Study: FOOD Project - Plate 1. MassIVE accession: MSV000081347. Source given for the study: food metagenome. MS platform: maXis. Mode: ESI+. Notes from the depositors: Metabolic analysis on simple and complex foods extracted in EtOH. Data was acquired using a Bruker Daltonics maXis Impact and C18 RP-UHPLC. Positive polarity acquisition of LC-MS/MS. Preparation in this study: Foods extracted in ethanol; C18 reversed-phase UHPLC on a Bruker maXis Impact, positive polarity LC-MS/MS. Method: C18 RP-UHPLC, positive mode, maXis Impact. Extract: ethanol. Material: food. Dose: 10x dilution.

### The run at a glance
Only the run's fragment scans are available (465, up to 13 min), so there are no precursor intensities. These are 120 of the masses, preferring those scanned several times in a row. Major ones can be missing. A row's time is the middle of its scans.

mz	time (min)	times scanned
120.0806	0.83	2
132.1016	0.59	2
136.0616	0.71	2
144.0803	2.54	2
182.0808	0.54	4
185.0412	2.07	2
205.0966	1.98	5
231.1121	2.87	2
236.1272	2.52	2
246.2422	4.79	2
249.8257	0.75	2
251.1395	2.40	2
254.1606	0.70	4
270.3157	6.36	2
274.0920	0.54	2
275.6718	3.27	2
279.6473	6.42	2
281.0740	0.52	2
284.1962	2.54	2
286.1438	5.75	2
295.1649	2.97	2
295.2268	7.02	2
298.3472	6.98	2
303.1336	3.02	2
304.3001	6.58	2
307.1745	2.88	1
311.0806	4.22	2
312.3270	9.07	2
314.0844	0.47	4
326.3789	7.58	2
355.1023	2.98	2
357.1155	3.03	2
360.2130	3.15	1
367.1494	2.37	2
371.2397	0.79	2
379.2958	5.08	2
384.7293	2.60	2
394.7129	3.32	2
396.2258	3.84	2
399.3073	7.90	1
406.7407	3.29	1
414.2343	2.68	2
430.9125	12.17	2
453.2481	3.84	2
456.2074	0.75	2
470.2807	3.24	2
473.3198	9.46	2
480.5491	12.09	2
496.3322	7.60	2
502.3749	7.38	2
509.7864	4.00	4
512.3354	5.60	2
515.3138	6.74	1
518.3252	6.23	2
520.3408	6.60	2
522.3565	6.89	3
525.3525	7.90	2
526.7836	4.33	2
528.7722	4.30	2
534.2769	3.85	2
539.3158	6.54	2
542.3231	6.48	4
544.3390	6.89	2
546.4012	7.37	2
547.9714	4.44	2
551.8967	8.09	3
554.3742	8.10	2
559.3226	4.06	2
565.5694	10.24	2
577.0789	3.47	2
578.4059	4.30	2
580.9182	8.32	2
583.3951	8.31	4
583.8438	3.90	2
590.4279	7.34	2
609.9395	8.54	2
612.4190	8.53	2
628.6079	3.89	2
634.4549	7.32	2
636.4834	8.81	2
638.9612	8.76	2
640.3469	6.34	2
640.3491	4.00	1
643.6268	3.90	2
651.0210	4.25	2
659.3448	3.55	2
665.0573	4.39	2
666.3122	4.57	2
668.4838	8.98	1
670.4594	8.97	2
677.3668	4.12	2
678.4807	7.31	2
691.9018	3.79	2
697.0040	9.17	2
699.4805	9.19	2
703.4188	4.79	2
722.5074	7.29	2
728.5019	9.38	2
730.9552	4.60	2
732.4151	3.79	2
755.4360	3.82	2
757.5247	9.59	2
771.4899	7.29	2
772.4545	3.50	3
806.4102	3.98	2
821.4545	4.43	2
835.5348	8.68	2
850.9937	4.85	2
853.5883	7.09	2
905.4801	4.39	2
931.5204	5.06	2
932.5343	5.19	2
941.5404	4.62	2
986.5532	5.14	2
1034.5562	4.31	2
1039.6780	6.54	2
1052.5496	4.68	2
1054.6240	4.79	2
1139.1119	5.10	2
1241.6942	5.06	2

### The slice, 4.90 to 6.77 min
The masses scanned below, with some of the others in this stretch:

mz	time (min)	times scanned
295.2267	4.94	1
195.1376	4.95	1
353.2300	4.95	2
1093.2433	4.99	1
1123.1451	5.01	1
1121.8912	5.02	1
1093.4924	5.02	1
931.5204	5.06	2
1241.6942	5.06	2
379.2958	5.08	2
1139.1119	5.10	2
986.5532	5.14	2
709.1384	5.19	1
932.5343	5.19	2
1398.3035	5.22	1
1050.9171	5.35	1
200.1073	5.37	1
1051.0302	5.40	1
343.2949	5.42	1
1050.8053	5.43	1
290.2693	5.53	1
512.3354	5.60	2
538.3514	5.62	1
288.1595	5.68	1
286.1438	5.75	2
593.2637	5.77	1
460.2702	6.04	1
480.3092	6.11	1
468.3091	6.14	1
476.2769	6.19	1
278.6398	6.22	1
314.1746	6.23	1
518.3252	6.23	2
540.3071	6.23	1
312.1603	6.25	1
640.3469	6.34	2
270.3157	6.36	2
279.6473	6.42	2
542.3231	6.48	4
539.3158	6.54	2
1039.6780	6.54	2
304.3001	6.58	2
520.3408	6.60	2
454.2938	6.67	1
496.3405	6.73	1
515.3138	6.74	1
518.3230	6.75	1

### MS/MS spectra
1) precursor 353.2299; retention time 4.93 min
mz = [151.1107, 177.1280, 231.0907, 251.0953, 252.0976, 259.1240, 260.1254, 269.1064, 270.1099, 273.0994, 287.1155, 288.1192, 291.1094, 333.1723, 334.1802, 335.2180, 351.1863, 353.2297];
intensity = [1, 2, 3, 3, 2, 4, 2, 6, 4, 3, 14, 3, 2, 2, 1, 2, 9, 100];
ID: Precursor loses H2O to 335.2180.

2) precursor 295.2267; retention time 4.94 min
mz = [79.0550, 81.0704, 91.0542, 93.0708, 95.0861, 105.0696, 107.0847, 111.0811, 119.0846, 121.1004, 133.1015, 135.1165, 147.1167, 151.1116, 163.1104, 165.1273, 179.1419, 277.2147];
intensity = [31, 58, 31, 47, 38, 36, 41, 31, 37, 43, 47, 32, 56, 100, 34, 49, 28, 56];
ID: Ion C18H31O3+, likely [M+H]+ of C18H30O3; structure open. Confidence 0.70. Likely class: Fatty Acyls. A better scan would help confirm this.
Annotated peaks:
- 79.0550 = C6H7+
- 81.0704 = C6H9+
- 91.0542 = C7H7+
- 93.0708 = C7H9+
- 95.0861 = C7H11+
- 105.0696 = C8H9+
- 107.0847 = C8H11+
- 111.0811 = C7H11O+
- 119.0846 = C9H11+
- 121.1004 = C9H13+
- 133.1015 = C10H13+
- 135.1165 = C10H15+
- 147.1167 = C11H15+
- 151.1116 = C10H15O+
- 163.1104 = C11H15O+
- 165.1273 = C11H17O+
- 179.1419 = C12H19O+
- 277.2147 = C18H29O2+

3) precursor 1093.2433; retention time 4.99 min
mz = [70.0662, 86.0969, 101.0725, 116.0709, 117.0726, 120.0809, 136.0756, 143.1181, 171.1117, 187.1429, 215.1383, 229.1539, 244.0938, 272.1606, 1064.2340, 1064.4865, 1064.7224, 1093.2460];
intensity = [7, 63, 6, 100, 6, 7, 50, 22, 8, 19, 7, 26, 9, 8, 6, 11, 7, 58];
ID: Low-mass fragments fit 120.0809 C8H10N+, 116.0709 C5H10NO2+, 86.0969 C5H12N+, 70.0662 C4H8N+.

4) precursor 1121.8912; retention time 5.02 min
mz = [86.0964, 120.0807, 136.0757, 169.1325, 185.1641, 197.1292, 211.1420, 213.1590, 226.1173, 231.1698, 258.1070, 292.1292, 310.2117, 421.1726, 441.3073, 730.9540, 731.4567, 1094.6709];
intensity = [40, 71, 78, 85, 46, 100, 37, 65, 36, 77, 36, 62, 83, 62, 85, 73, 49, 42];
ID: Low-mass fragments fit 120.0807 C8H10N+, 86.0964 C5H12N+.

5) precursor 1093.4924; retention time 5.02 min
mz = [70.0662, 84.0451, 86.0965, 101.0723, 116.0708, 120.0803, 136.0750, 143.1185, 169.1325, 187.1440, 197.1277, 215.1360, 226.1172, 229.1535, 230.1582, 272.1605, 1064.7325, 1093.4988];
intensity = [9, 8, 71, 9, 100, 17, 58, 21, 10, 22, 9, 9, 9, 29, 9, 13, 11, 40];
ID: Low-mass fragments fit 143.1185 C7H15N2O+, 120.0803 C8H10N+, 116.0708 C5H10NO2+, 86.0965 C5H12N+, 84.0451 C4H6NO+, 70.0662 C4H8N+.

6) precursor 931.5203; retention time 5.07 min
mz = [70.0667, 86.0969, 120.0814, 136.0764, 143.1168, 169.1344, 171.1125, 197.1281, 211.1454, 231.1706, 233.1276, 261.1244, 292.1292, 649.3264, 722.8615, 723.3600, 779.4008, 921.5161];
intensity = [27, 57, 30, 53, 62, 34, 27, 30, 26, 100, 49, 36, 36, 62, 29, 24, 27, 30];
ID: Low-mass fragments fit 169.1344 C9H17N2O+, 136.0764 C8H10NO+, 120.0814 C8H10N+, 86.0969 C5H12N+.

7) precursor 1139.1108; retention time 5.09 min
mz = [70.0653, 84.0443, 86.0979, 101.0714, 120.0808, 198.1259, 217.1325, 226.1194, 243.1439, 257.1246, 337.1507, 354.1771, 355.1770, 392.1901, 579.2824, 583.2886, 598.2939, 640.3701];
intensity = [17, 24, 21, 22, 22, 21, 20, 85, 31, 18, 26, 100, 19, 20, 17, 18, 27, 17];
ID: Low-mass fragments fit 120.0808 C8H10N+, 101.0714 C4H9N2O+, 84.0443 C4H6NO+, 70.0653 C4H8N+.

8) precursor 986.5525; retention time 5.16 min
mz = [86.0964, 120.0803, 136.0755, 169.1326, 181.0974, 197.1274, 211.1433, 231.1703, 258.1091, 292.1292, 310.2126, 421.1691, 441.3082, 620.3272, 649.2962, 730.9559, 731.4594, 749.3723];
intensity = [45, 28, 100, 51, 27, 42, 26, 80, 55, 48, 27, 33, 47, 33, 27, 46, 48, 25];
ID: Low-mass fragments fit 120.0803 C8H10N+, 86.0964 C5H12N+.

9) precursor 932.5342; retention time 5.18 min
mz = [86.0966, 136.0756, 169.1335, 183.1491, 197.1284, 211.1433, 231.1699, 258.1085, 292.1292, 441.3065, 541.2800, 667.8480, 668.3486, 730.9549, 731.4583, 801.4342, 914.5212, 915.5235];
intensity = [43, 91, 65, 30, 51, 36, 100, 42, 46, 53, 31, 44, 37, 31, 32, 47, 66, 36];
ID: Precursor loses H2O to 914.5212. Low-mass fragments fit 86.0966 C5H12N+.

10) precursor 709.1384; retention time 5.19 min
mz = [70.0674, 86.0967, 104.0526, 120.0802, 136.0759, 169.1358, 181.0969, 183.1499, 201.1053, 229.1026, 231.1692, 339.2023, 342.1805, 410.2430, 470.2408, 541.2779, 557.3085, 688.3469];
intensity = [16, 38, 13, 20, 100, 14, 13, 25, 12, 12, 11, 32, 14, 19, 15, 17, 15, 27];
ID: Low-mass fragments fit 86.0967 C5H12N+.

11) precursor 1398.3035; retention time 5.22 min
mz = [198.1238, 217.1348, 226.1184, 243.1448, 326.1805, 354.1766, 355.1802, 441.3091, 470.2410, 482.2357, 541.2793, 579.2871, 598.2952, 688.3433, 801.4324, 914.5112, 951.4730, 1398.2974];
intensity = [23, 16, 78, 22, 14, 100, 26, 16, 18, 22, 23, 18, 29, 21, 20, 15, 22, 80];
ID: Unassigned.

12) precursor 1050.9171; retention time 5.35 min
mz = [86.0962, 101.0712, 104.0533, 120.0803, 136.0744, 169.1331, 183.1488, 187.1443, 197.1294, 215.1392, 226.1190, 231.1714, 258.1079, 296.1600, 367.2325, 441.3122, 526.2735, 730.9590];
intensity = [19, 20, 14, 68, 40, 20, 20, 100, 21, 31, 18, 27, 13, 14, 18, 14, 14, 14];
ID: Low-mass fragments fit 120.0803 C8H10N+, 101.0712 C4H9N2O+, 86.0962 C5H12N+.

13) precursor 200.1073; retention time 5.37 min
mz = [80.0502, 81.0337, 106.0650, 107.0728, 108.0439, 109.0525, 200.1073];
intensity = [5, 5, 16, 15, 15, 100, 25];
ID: Tentatively 3-(4-methylanilino)phenol, Cc1ccc(Nc2cccc(O)c2)cc1 or a related isomer (C13H13NO, [M+H]+). Confidence 0.51. Likely class: Benzene and substituted derivatives.
Annotated peaks:
- 80.0502 = C5H6N+
- 81.0337 = C5H5O+
- 106.0650 = C7H8N+
- 107.0728 = C7H9N+•
- 108.0439 = C6H6NO+
- 109.0525 = C6H7NO+•
- 200.1073 = precursor

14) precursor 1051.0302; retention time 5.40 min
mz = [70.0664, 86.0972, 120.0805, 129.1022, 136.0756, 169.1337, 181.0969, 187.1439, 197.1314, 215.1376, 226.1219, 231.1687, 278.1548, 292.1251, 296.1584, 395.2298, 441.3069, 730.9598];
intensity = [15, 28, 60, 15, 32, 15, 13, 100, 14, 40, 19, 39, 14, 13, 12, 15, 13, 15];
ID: Low-mass fragments fit 120.0805 C8H10N+, 86.0972 C5H12N+.

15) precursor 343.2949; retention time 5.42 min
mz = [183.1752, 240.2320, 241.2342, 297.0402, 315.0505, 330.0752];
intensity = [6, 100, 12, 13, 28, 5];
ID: Formula candidates: C19H39N2O3+, score 0.30.

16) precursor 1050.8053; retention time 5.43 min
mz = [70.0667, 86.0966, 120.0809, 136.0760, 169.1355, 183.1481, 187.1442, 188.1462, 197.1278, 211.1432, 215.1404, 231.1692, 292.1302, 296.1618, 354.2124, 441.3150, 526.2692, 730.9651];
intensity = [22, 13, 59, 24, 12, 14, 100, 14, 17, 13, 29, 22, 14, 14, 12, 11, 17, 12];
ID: Low-mass fragments fit 120.0809 C8H10N+, 86.0966 C5H12N+.

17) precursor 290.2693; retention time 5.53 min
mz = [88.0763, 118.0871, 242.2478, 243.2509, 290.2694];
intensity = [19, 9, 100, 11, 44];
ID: Best ion formula, uncertain: C16H36NO3+. Confidence 0.50.
Annotated peaks:
- 88.0763 = C4H10NO+
- 118.0871 = C5H12NO2+
- 242.2478 = C15H32NO+
- 290.2694 = precursor
Possible structures for C16H36NO3 [M]+ (probability):
- dodecyl-hydroxy-bis(2-hydroxyethyl)azanium, CCCCCCCCCCCC[N+](O)(CCO)CCO: 43%
- none of these: 57%

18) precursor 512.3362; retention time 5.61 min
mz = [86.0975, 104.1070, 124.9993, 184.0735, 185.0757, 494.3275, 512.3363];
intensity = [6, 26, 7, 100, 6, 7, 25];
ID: Tentatively the lipid LPC 16:0;O (C24H50NO8P, [M+H]+). Confidence 0.97.
Annotated peaks:
- 86.0975 = C5H12N+
- 104.1070 = C5H14NO+
- 124.9993 = C2H6O4P+
- 184.0735 = C5H15NO4P+
- 494.3275 = C24H49NO7P+
- 512.3363 = precursor

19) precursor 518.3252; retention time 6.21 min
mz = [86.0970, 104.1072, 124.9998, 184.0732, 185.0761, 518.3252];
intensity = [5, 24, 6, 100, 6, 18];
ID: lysophosphatidylcholine; LPC 18:3; C26H48NO7P; [M+H]+.
Annotated peaks:
- 86.0970 = C5H12N+
- 104.1072 = C5H14NO+
- 124.9998 = C2H6O4P+
- 184.0732 = C5H15NO4P+
- 518.3252 = precursor

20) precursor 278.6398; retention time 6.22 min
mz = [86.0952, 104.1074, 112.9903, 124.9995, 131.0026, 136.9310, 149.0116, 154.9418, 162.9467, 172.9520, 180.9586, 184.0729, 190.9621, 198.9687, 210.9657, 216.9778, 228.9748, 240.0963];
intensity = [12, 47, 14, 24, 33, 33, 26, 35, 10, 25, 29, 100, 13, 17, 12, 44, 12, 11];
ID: No confident match or formula.

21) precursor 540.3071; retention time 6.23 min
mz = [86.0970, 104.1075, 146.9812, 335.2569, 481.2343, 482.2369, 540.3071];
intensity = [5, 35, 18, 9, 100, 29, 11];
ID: Appears at about the same time as scan 19, and the two masses fit one molecule, C26H48NO7P, as [M+H]+ there and [M+Na]+ here. So this ion is probably C26H48NNaO7P+.
Annotated peaks:
- 86.0970 = C5H12N+
- 104.1075 = C5H14NO+
- 146.9812 = C2H5NaO4P+
- 481.2343 = C23H39NaO7P+
- 540.3071 = precursor

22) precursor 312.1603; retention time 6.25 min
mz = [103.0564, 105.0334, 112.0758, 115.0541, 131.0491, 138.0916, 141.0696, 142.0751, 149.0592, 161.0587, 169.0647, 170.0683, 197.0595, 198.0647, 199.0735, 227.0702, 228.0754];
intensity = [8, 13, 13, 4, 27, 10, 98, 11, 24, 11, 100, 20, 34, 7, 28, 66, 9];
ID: [M+H]+ of C19H21NO3, probably Piperettine, O=C(C=CC=CC=Cc1ccc2c(c1)OCO2)N1CCCCC1. Confidence 0.71. Likely class: Benzodioxoles.
Annotated peaks:
- 105.0334 = C7H5O+
- 112.0758 = C6H10NO+ (piece *C(=O)N1CCCCC1)
- 115.0541 = C9H7+
- 131.0491 = C9H7O+
- 138.0916 = C8H12NO+ (piece *C=CC(=O)N1CCCCC1)
- 141.0696 = C11H9+
- 149.0592 = C9H9O2+ (piece *C=Cc1ccc2c(c1)OCO2)
- 161.0587 = C10H9O2+
- 169.0647 = C12H9O+
- 197.0595 = C13H9O2+
- 227.0702 = C14H11O3+ (piece *C(=O)C=CC=CC=Cc1ccc2c(c1)OCO2)
Possible structures for C19H21NO3 [M+H]+ (probability):
- Piperettine, O=C(C=CC=CC=Cc1ccc2c(c1)OCO2)N1CCCCC1: 71%
- none of these: 29%

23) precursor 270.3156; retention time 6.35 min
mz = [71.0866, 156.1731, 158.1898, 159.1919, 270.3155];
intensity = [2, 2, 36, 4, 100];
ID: [M]+ of C18H40N, probably Dimethyldioctylammonium, CCCCCCCC[N+](C)(C)CCCCCCCC. Confidence 0.83. Likely class: Organonitrogen compounds.
Annotated peaks:
- 71.0866 = C5H11+ (piece *CCCCC)
- 158.1898 = C10H24N+
- 270.3155 = precursor
Possible structures for C18H40N [M]+ (probability):
- Dimethyldioctylammonium, CCCCCCCC[N+](C)(C)CCCCCCCC: 83%
- none of these: 17%

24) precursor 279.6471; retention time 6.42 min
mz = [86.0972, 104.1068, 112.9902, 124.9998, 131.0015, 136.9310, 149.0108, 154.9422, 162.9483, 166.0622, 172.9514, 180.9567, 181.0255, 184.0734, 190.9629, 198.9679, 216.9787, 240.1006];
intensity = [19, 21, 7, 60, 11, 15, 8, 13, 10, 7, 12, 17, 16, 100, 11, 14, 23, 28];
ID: No confident match or formula.

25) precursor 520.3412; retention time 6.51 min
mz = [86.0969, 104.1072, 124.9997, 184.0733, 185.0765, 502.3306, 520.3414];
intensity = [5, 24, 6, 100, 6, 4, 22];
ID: Lipid: LPC 18:2 (C26H50NO7P, [M+H]+).
Annotated peaks:
- 86.0969 = C5H12N+
- 104.1072 = C5H14NO+
- 124.9997 = C2H6O4P+
- 184.0733 = C5H15NO4P+
- 502.3306 = C26H49NO6P+
- 520.3414 = precursor

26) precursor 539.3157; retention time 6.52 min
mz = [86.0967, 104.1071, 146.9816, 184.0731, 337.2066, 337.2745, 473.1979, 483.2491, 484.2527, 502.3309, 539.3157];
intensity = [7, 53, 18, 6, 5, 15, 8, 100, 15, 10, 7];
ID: Low-mass fragments fit 104.1071 C5H14NO+, 86.0967 C5H12N+.

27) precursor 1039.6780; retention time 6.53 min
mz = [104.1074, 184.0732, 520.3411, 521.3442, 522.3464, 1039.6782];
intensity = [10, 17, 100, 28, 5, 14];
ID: Comes out with scan 25, and the two masses fit one molecule, C26H50NO7P, as [M+H]+ there and [2M+H]+ here. The ion is then C52H101N2O14P2+.

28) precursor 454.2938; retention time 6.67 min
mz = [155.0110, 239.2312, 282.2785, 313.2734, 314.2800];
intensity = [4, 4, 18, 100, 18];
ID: [M+H]+ of LPE 16:0, C21H44NO7P (rule-based lipid annotation).
Annotated peaks:
- 155.0110 = C3H8O5P+
- 282.2785 = C18H36NO+
- 313.2734 = C19H37O3+

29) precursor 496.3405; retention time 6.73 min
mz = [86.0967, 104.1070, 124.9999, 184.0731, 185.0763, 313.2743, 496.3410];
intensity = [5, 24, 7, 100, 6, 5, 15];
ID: Level 3: LPC 16:0 | C24H50NO7P | [M+H]+.
Annotated peaks:
- 86.0967 = C5H12N+
- 104.1070 = C5H14NO+
- 124.9999 = C2H6O4P+
- 184.0731 = C5H15NO4P+
- 313.2743 = C19H37O3+
- 496.3410 = precursor

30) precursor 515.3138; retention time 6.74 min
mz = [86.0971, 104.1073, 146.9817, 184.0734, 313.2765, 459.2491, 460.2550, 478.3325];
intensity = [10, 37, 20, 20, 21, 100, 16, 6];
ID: Precursor loses C4H8 to 459.2491. Low-mass fragments fit 104.1073 C5H14NO+, 86.0971 C5H12N+.

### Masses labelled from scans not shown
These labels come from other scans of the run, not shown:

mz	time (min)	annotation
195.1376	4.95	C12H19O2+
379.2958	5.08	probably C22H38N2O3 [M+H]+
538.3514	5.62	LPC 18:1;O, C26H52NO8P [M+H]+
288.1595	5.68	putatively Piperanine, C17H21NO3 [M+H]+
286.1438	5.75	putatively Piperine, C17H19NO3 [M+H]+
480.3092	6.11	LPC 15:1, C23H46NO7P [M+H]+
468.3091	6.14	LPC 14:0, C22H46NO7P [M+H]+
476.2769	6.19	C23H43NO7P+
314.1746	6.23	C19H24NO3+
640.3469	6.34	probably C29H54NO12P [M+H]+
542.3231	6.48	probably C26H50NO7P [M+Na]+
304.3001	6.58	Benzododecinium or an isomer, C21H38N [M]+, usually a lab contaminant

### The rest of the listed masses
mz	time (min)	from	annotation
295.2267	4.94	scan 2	probably C18H30O3 [M+H]+
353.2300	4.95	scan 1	unassigned
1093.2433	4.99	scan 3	unassigned
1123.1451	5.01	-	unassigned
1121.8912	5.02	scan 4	unassigned
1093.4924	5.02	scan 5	unassigned
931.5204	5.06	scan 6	unassigned
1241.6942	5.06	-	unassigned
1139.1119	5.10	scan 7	unassigned
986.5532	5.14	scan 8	unassigned
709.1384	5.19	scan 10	unassigned
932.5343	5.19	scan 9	unassigned
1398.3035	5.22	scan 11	unassigned
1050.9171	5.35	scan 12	unassigned
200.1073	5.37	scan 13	tentatively 3-(4-methylanilino)phenol or an isomer, C13H13NO [M+H]+
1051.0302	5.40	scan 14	unassigned
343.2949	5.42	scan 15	unassigned
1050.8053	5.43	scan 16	unassigned
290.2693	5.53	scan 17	tentatively C16H36NO3+
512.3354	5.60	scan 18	tentatively LPC 16:0;O, C24H50NO8P [M+H]+
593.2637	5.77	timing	probably [2M+Na]+ of the molecule that gives 286.1438 (putatively Piperine)
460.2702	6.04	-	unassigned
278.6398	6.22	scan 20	unassigned
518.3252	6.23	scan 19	LPC 18:3, C26H48NO7P [M+H]+
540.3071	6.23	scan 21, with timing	probably [M+Na]+ of the molecule that gives 518.3252 (LPC 18:3)
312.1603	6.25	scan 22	likely Piperettine, C19H21NO3 [M+H]+
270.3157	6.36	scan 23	likely Dimethyldioctylammonium, C18H40N [M]+, usually a lab contaminant
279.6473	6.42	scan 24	unassigned
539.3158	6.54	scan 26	unassigned
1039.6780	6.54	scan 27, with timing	probably [2M+H]+ of the molecule that gives 520.3408 (LPC 18:2)
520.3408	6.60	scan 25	LPC 18:2, C26H50NO7P [M+H]+
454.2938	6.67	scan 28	LPE 16:0, C21H44NO7P [M+H]+
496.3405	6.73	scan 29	LPC 16:0, C24H50NO7P [M+H]+
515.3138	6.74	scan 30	unassigned
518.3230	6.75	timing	probably [M+Na]+ of the molecule that gives 496.3405 (LPC 16:0)

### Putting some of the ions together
- At 5.75 min, 2 masses probably come from one molecule, putatively Piperine (C17H19NO3): 286.1438 [M+H]+ and 593.2637 [2M+Na]+.
- At 6.23 min, 2 masses probably come from one molecule, LPC 18:3 (C26H48NO7P): 518.3252 [M+H]+ and 540.3071 [M+Na]+.
- At 6.60 min, 2 masses probably come from one molecule, LPC 18:2 (C26H50NO7P): 520.3408 [M+H]+ and 1039.6780 [2M+H]+.
- At 6.73 min, 2 masses probably come from one molecule, LPC 16:0 (C24H50NO7P): 496.3405 [M+H]+ and 518.3230 [M+Na]+.